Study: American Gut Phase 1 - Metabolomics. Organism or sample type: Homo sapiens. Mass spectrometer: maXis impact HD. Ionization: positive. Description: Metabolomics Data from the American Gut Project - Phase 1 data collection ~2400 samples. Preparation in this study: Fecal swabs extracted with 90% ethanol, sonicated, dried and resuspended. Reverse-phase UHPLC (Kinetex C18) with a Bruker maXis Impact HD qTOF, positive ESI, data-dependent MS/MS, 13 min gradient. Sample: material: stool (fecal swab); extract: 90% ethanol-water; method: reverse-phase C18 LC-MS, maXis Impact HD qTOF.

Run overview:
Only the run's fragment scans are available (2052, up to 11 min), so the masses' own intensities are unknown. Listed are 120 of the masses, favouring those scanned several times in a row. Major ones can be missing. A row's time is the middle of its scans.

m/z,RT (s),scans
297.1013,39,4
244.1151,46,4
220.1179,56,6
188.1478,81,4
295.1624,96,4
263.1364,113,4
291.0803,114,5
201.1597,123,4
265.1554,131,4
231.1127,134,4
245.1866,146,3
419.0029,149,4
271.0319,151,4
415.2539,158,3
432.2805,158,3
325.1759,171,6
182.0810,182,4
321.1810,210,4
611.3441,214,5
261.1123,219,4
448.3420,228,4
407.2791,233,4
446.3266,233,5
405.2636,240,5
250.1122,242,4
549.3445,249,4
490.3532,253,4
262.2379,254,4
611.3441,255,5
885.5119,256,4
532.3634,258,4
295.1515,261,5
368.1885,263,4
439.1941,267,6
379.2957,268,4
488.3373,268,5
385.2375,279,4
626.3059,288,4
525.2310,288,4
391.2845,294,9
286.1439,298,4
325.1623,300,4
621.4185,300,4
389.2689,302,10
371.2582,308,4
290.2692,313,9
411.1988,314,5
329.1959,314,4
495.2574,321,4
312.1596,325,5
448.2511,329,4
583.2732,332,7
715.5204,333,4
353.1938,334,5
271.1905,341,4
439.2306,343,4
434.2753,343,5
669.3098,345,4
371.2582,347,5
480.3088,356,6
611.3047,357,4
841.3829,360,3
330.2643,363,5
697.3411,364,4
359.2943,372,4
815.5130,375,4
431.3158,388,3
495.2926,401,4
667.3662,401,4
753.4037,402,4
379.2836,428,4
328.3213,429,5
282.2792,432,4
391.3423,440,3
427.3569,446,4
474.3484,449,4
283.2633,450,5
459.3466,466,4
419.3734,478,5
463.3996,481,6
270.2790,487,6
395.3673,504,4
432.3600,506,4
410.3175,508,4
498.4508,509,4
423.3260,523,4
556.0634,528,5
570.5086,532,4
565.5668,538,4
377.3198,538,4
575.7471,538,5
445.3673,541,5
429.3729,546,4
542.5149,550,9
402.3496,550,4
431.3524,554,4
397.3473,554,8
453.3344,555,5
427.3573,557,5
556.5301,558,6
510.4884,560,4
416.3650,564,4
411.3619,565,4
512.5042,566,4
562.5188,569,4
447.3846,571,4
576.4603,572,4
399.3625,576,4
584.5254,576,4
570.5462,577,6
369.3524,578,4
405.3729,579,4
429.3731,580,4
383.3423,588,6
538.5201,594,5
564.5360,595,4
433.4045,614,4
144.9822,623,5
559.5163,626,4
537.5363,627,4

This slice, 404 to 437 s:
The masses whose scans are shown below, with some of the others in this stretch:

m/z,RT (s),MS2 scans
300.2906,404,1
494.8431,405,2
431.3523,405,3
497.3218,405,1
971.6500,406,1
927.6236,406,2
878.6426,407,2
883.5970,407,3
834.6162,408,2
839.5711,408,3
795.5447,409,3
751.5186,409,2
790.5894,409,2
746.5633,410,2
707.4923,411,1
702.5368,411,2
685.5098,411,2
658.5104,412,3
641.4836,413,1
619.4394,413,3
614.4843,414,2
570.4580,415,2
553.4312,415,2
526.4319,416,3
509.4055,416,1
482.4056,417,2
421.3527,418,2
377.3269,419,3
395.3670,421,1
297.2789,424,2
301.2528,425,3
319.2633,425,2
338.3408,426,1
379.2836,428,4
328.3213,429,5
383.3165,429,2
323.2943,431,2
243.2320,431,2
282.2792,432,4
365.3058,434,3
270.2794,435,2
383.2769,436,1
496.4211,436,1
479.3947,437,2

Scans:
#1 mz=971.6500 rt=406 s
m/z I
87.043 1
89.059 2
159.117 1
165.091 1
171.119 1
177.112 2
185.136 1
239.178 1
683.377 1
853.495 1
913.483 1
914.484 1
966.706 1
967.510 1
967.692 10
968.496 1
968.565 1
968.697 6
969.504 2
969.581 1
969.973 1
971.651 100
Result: Low-mass fragments fit 165.091 C10H13O2+, 159.117 C12H15+, 89.059 C4H9O2+. Often a marker: 89.059 (polyethylene glycol unit); isomers are possible.

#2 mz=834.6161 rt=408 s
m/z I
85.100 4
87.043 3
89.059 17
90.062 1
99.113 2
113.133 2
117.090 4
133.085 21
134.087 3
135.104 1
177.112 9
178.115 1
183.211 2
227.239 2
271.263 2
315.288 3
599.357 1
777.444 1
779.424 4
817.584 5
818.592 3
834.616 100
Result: Tentatively CCCCCCCCCCCCCOCCOCCOCCOCCOCCOCCOCCOCCOCCOCCOCCOCCOCCOCCO or a related isomer (C41H84O15, [M+NH4]+).
Possible structures for C41H84O15 [M+NH4]+ (probability): 37% CCCCCCCCCCCCCOCCOCCOCCOCCOCCOCCOCCOCCOCCOCCOCCOCCOCCOCCO; 5% CC(C)CCCCCCCCCCOCCOCCOCCOCCOCCOCCOCCOCCOCCOCCOCCOCCOCCOCCO; 58% other
Fragment ions: m/z 85.100 C6H13+; m/z 87.043 C4H7O2+; m/z 89.059 C4H9O2+; m/z 113.133 C8H17+; m/z 117.090 C6H13O2+; m/z 133.085 C6H13O3+; m/z 177.112 C8H17O4+; m/z 183.211 C13H27+; m/z 271.263 C17H35O2+; m/z 315.288 C19H39O3+; m/z 817.584 C41H85O15+ loss of NH3; m/z 834.616 precursor

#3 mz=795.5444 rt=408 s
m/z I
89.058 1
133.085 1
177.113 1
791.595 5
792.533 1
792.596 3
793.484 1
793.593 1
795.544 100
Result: The ion is C39H80NaO14+. Another ion of the same compound would help confirm this.

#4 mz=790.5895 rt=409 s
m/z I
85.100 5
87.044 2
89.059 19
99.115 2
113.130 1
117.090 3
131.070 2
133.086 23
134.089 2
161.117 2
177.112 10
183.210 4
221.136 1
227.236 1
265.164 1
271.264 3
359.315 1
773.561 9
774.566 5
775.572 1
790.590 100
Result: Likely formula C39H80O14 ([M+NH4]+, ion C39H84NO14+).
Possible structures for C39H80O14 [M+NH4]+ (probability): 37% CCCCCCCCCCCCCOCCOCCOCCOCCOCCOCCOCCOCCOCCOCCOCCOCCOCCO; 6% CC(C)CCCCCCCCCCOCCOCCOCCOCCOCCOCCOCCOCCOCCOCCOCCOCCOCCO; 57% other
Fragment ions: m/z 85.100 C6H13+; m/z 87.044 C4H7O2+; m/z 89.059 C4H9O2+; m/z 117.090 C6H13O2+; m/z 131.070 C6H11O3+; m/z 133.086 C6H13O3+; m/z 161.117 C8H17O3+; m/z 177.112 C8H17O4+; m/z 183.210 C13H27+; m/z 227.236 C15H31O+; m/z 265.164 C12H25O6+; m/z 359.315 C21H43O4+; m/z 773.561 C39H81O14+ loss of NH3; m/z 790.590 precursor

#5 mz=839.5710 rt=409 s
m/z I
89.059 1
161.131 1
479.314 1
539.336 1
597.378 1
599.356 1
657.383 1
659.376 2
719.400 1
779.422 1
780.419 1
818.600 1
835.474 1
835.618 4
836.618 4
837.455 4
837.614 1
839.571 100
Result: Appears at about the same time as scan 2, and together they fit one molecule, C41H84O15, as [M+NH4]+ there and [M+Na]+ here. That would make the ion C41H84NaO15+.

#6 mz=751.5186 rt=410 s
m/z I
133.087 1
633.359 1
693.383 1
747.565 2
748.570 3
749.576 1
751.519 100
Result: The ion is C37H76NaO13+. Another ion of the same compound would help confirm this.

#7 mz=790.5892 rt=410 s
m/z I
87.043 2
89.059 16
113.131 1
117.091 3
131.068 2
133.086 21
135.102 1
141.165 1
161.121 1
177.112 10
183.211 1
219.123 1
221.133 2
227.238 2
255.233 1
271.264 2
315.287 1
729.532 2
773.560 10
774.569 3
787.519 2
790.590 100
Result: Likely formula C39H80O14 ([M+NH4]+, ion C39H84NO14+).
Possible structures for C39H80O14 [M+NH4]+ (probability): 37% CCCCCCCCCCCCCOCCOCCOCCOCCOCCOCCOCCOCCOCCOCCOCCOCCOCCO; 6% CC(C)CCCCCCCCCCOCCOCCOCCOCCOCCOCCOCCOCCOCCOCCOCCOCCOCCO; 57% other
Fragment ions: m/z 87.043 C4H7O2+; m/z 89.059 C4H9O2+; m/z 113.131 C8H17+; m/z 117.091 C6H13O2+; m/z 133.086 C6H13O3+; m/z 135.102 C6H15O3+; m/z 177.112 C8H17O4+; m/z 183.211 C13H27+; m/z 219.123 C10H19O5+; m/z 729.532 C37H77O13+ loss of C2H7NO; m/z 773.560 C39H81O14+ loss of NH3; m/z 790.590 precursor

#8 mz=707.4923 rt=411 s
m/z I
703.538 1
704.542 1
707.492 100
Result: Best ion formula, uncertain: C35H72NaO12+. Another ion of the same compound would help confirm this.

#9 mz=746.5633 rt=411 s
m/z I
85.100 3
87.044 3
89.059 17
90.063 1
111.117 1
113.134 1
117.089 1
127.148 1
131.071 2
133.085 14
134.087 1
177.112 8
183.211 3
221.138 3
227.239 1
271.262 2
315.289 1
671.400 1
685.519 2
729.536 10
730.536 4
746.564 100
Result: Likely formula C37H76O13 ([M+NH4]+, ion C37H80NO13+).
Possible structures for C37H76O13 [M+NH4]+ (probability): 34% CCCCCCCCCCCCCOCCOCCOCCOCCOCCOCCOCCOCCOCCOCCOCCOCCO; 6% CC(C)CCCCCCCCCCOCCOCCOCCOCCOCCOCCOCCOCCOCCOCCOCCOCCO; 60% other
Fragment ions: m/z 87.044 C4H7O2+; m/z 89.059 C4H9O2+; m/z 111.117 C8H15+; m/z 127.148 C9H19+; m/z 133.085 C6H13O3+; m/z 177.112 C8H17O4+; m/z 183.211 C13H27+; m/z 221.138 C10H21O5+; m/z 271.262 C17H35O2+; m/z 315.289 C19H39O3+; m/z 729.536 C37H77O13+ loss of NH3; m/z 746.564 precursor

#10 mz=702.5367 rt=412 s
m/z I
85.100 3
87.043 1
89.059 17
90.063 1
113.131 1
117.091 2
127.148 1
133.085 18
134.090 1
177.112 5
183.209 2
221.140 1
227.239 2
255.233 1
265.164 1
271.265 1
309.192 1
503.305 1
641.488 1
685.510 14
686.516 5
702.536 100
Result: Best ion formula, uncertain: C35H76NO12+. This scan alone may not settle the call.
Possible structures for C35H72O12 [M+NH4]+ (probability): 13% CCCCCCCCCCCCCOCCOCCOCCOCCOCCOCCOCCOCCOCCOCCOCCO; 87% other
Fragment ions: m/z 87.043 C4H7O2+; m/z 89.059 C4H9O2+; m/z 117.091 C6H13O2+; m/z 127.148 C9H19+; m/z 133.085 C6H13O3+; m/z 177.112 C8H17O4+; m/z 265.164 C12H25O6+; m/z 503.305 C22H47O12+; m/z 685.510 C35H73O12+ loss of NH3; m/z 702.536 precursor

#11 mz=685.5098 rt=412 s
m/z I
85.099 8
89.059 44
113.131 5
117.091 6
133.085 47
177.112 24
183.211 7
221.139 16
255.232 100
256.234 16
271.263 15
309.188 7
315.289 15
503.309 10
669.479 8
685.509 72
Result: Likely formula C35H72O12 ([M+H]+, ion C35H73O12+).
Possible structures for C35H72O12 [M+H]+ (probability): 32% CCCCCCCCCCCCCOCCOCCOCCOCCOCCOCCOCCOCCOCCOCCOCCO; 68% other
Fragment ions: m/z 89.059 C4H9O2+; m/z 117.091 C6H13O2+; m/z 133.085 C6H13O3+; m/z 177.112 C8H17O4+; m/z 183.211 C13H27+; m/z 255.232 C16H31O2+; m/z 271.263 C17H35O2+; m/z 315.289 C19H39O3+; m/z 685.509 precursor

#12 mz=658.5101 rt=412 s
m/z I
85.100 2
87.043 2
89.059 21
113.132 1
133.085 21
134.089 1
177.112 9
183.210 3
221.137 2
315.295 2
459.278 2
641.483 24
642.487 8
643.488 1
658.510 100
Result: Tentatively C13-Alcohol-10-ethoxylate, CCCCCCCCCCCCCOCCOCCOCCOCCOCCOCCOCCOCCOCCOCCO or a related isomer (C33H68O11, [M+NH4]+). Class: Organooxygen compounds.
Possible structures for C33H68O11 [M+NH4]+ (probability): 40% C13-Alcohol-10-ethoxylate, CCCCCCCCCCCCCOCCOCCOCCOCCOCCOCCOCCOCCOCCOCCO; 7% CC(C)CCCCCCCCCCOCCOCCOCCOCCOCCOCCOCCOCCOCCOCCO; 53% other
Fragment ions: m/z 85.100 C6H13+; m/z 87.043 C4H7O2+; m/z 89.059 C4H9O2+; m/z 113.132 C8H17+; m/z 133.085 C6H13O3+; m/z 177.112 C8H17O4+; m/z 183.210 C13H27+; m/z 221.137 C10H21O5+; m/z 459.278 C20H43O11+; m/z 641.483 C33H69O11+ loss of NH3; m/z 658.510 precursor

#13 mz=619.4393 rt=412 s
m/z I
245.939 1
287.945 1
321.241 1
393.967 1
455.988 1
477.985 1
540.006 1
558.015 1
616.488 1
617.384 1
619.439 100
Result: Best ion formula, uncertain: C31H64NaO10+. Another ion of the same compound would help confirm this.

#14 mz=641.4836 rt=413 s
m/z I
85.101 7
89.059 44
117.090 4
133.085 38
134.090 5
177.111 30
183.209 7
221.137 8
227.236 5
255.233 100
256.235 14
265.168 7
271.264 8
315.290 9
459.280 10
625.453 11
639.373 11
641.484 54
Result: Elutes with scan 12, and together they fit one molecule, C33H68O11, as [M+NH4]+ there and [M+H]+ here. So this ion is probably C33H69O11+.

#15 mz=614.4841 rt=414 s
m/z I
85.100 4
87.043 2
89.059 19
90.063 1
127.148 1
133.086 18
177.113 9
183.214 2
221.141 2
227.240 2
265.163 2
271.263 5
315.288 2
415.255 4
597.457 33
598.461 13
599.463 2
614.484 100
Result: Tentatively CCCCCCCCCCCCCOCCOCCOCCOCCOCCOCCOCCOCCOCCO or a related isomer (C31H64O10, [M+NH4]+).
Possible structures for C31H64O10 [M+NH4]+ (probability): 37% CCCCCCCCCCCCCOCCOCCOCCOCCOCCOCCOCCOCCOCCO; 6% CC(C)CCCCCCCCCCOCCOCCOCCOCCOCCOCCOCCOCCOCCO; 4% CCCCCCCCCCC(C)COCCOCCOCCOCCOCCOCCOCCOCCOCCO; 53% other
Fragment ions: m/z 85.100 C6H13+; m/z 87.043 C4H7O2+; m/z 89.059 C4H9O2+; m/z 127.148 C9H19+; m/z 133.086 C6H13O3+; m/z 265.163 C12H25O6+; m/z 315.288 C19H39O3+; m/z 597.457 C31H65O10+ loss of NH3; m/z 614.484 precursor

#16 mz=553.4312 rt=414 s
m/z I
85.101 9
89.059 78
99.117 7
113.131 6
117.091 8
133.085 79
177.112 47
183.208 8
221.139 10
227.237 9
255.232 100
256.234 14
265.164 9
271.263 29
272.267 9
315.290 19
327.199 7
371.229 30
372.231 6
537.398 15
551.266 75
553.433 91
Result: Low-mass fragments fit 133.085 C6H13O3+, 85.101 C6H13+. Often a marker: 133.085 (polyethylene glycol unit); isomers are possible.

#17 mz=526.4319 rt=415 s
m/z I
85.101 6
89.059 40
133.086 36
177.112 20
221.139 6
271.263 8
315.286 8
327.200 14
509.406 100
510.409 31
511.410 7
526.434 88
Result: Low-mass fragments fit 133.086 C6H13O3+, 89.059 C4H9O2+, 85.101 C6H13+. Often a marker: 133.086 (polyethylene glycol unit), 89.059 (polyethylene glycol unit); isomers are possible.

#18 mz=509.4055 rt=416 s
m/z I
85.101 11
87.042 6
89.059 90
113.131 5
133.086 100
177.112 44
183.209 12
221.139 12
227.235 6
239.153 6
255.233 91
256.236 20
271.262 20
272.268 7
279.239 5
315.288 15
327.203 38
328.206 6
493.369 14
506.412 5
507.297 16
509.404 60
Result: Likely formula C27H56O8 ([M+H]+, ion C27H57O8+). This scan alone may not settle the call.
Possible structures for C27H56O8 [M+H]+ (probability): 22% CCCCCCCCCCCCCOCCOCCOCCOCCOCCOCCOCCO; 9% CC(C)CCCCCCCCCCOCCOCCOCCOCCOCCOCCOCCO; 69% other
Fragment ions: m/z 85.101 C6H13+; m/z 271.262 C17H35O2+; m/z 315.288 C19H39O3+; m/z 509.404 precursor

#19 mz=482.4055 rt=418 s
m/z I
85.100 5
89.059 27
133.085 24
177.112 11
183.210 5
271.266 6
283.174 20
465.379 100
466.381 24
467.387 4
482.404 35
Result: Likely formula C25H52O7 ([M+NH4]+, ion C25H56NO7+).
Possible structures for C25H52O7 [M+NH4]+ (probability): 33% CCCCCCCCCCCCCOCCOCCOCCOCCOCCOCCO; 15% CC(C)CCCCCCCCCCOCCOCCOCCOCCOCCOCCO; 52% other
Fragment ions: m/z 183.210 C13H27+; m/z 283.174 C12H27O7+; m/z 465.379 C25H53O7+ loss of NH3; m/z 482.404 precursor

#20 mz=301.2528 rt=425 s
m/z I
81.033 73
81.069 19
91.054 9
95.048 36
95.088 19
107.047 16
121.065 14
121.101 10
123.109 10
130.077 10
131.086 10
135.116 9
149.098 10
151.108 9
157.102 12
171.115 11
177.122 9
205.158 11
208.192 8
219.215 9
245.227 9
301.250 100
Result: The ion is C21H33O+.
Possible structures for C21H32O [M+H]+ (probability): 47% Allylestrenol, C=CCC1(O)CCC2C3CCC4=CCCCC4C3CCC21C; 15% 2-[(1E,8Z,11Z)-heptadeca-1,8,11-trienyl]furan, CCCCCC=CCC=CCCCCCC=Cc1ccco1; 38% other
Fragment ions: m/z 81.033 C5H5O+; m/z 81.069 C6H9+; m/z 91.054 C7H7+; m/z 95.048 C6H7O+; m/z 121.065 C8H9O+; m/z 121.101 C9H13+; m/z 130.077 C10H10+•; m/z 135.116 C10H15+; m/z 205.158 C14H21O+ loss of C7H12; m/z 301.250 precursor

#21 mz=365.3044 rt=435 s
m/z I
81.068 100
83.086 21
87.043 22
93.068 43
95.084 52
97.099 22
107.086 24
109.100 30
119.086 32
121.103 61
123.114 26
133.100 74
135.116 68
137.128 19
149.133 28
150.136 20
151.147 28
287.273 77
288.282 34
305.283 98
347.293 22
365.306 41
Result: The ion is C23H41O3+.

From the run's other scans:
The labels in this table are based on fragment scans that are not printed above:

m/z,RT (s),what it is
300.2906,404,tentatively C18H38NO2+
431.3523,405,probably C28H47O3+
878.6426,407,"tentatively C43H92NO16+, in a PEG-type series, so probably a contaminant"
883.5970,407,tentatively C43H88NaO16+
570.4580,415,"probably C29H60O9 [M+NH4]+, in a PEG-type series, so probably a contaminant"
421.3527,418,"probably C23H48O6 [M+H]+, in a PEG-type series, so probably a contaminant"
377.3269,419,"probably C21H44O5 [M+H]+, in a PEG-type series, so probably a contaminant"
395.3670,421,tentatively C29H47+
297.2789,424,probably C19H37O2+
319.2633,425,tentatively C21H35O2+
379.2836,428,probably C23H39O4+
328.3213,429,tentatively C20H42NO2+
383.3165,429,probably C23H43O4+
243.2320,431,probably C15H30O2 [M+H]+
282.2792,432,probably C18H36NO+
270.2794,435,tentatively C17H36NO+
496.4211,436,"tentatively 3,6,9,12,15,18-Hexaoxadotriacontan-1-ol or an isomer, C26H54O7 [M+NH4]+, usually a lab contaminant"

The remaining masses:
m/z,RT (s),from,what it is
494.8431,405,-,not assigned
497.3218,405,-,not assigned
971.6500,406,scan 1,not assigned
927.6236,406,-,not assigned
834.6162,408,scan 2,"tentatively CCCCCCCCCCCCCOCCOCCOCCOCCOCCOCCOCCOCCOCCOCCOCCOCCOCCOCCO or an isomer, C41H84O15 [M+NH4]+, usually a lab contaminant"
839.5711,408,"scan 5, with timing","probably [M+Na]+ of the molecule that gives 834.6162 (C41H84O15), usually a lab contaminant"
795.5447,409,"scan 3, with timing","probably [M+Na]+ of the molecule that gives 790.5894 (C39H80O14), in a PEG-type series, so probably a contaminant"
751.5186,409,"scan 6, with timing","probably [M+Na]+ of the molecule that gives 746.5633 (C37H76O13), in a PEG-type series, so probably a contaminant"
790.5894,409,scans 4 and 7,"probably C39H80O14 [M+NH4]+, in a PEG-type series, so probably a contaminant"
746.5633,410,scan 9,"probably C37H76O13 [M+NH4]+, in a PEG-type series, so probably a contaminant"
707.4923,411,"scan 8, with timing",probably [M+Na]+ of the molecule that gives 685.5098 (C35H72O12)
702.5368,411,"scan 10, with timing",probably [M+NH4]+ of the molecule that gives 685.5098 (C35H72O12)
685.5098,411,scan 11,probably C35H72O12 [M+H]+
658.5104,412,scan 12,"tentatively C13-Alcohol-10-ethoxylate or an isomer, C33H68O11 [M+NH4]+, usually a lab contaminant"
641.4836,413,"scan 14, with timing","probably [M+H]+ of the molecule that gives 658.5104 (tentatively C13-Alcohol-10-ethoxylate or an isomer), usually a lab contaminant"
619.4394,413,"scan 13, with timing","probably [M+Na]+ of the molecule that gives 614.4843 (tentatively CCCCCCCCCCCCCOCCOCCOCCOCCOCCOCCOCCOCCOCCO or an isomer), usually a lab contaminant"
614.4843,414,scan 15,"tentatively CCCCCCCCCCCCCOCCOCCOCCOCCOCCOCCOCCOCCOCCO or an isomer, C31H64O10 [M+NH4]+, usually a lab contaminant"
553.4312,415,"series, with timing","probably [M+H]+ of the molecule that gives 570.4580 (C29H60O9), in a PEG-type series, so probably a contaminant"
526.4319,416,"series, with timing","probably [M+NH4]+ of the molecule that gives 509.4055 (C27H56O8), in a PEG-type series, so probably a contaminant"
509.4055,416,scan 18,"probably C27H56O8 [M+H]+, in a PEG-type series, so probably a contaminant"
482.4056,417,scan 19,"probably C25H52O7 [M+NH4]+, in a PEG-type series, so probably a contaminant"
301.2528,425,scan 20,C21H33O+
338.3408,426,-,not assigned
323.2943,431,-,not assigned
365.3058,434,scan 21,probably C23H41O3+
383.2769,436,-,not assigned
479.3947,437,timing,"probably [M+H]+ of the molecule that gives 496.4211 (tentatively 3,6,9,12,15,18-Hexaoxadotriacontan-1-ol or an isomer), usually a lab contaminant"

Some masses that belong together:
- At 408 s, 2 masses probably come from one molecule, tentatively CCCCCCCCCCCCCOCCOCCOCCOCCOCCOCCOCCOCCOCCOCCOCCOCCOCCOCCO or an isomer (C41H84O15), usually a lab contaminant: 834.6162 [M+NH4]+ and 839.5711 [M+Na]+.
- At 409 s, 2 masses probably come from one molecule, C39H80O14, in a PEG-type series, so probably a contaminant: 790.5894 [M+NH4]+ and 795.5447 [M+Na]+.
- At 410 s, 2 masses probably come from one molecule, C37H76O13, in a PEG-type series, so probably a contaminant: 746.5633 [M+NH4]+ and 751.5186 [M+Na]+.
- At 411 s, 3 masses probably come from one molecule, C35H72O12: 685.5098 [M+H]+, 707.4923 [M+Na]+ and 702.5368 [M+NH4]+.
- At 412 s, 2 masses probably come from one molecule, tentatively C13-Alcohol-10-ethoxylate or an isomer (C33H68O11), usually a lab contaminant: 658.5104 [M+NH4]+ and 641.4836 [M+H]+.
- At 414 s, 2 masses probably come from one molecule, tentatively CCCCCCCCCCCCCOCCOCCOCCOCCOCCOCCOCCOCCOCCO or an isomer (C31H64O10), usually a lab contaminant: 614.4843 [M+NH4]+ and 619.4394 [M+Na]+.
- At 415 s, 2 masses probably come from one molecule, C29H60O9, in a PEG-type series, so probably a contaminant: 570.4580 [M+NH4]+ and 553.4312 [M+H]+.
- At 416 s, 2 masses probably come from one molecule, C27H56O8, in a PEG-type series, so probably a contaminant: 509.4055 [M+H]+ and 526.4319 [M+NH4]+.
- At 436 s, 2 masses probably come from one molecule, tentatively 3,6,9,12,15,18-Hexaoxadotriacontan-1-ol or an isomer (C26H54O7), usually a lab contaminant: 496.4211 [M+NH4]+ and 479.3947 [M+H]+.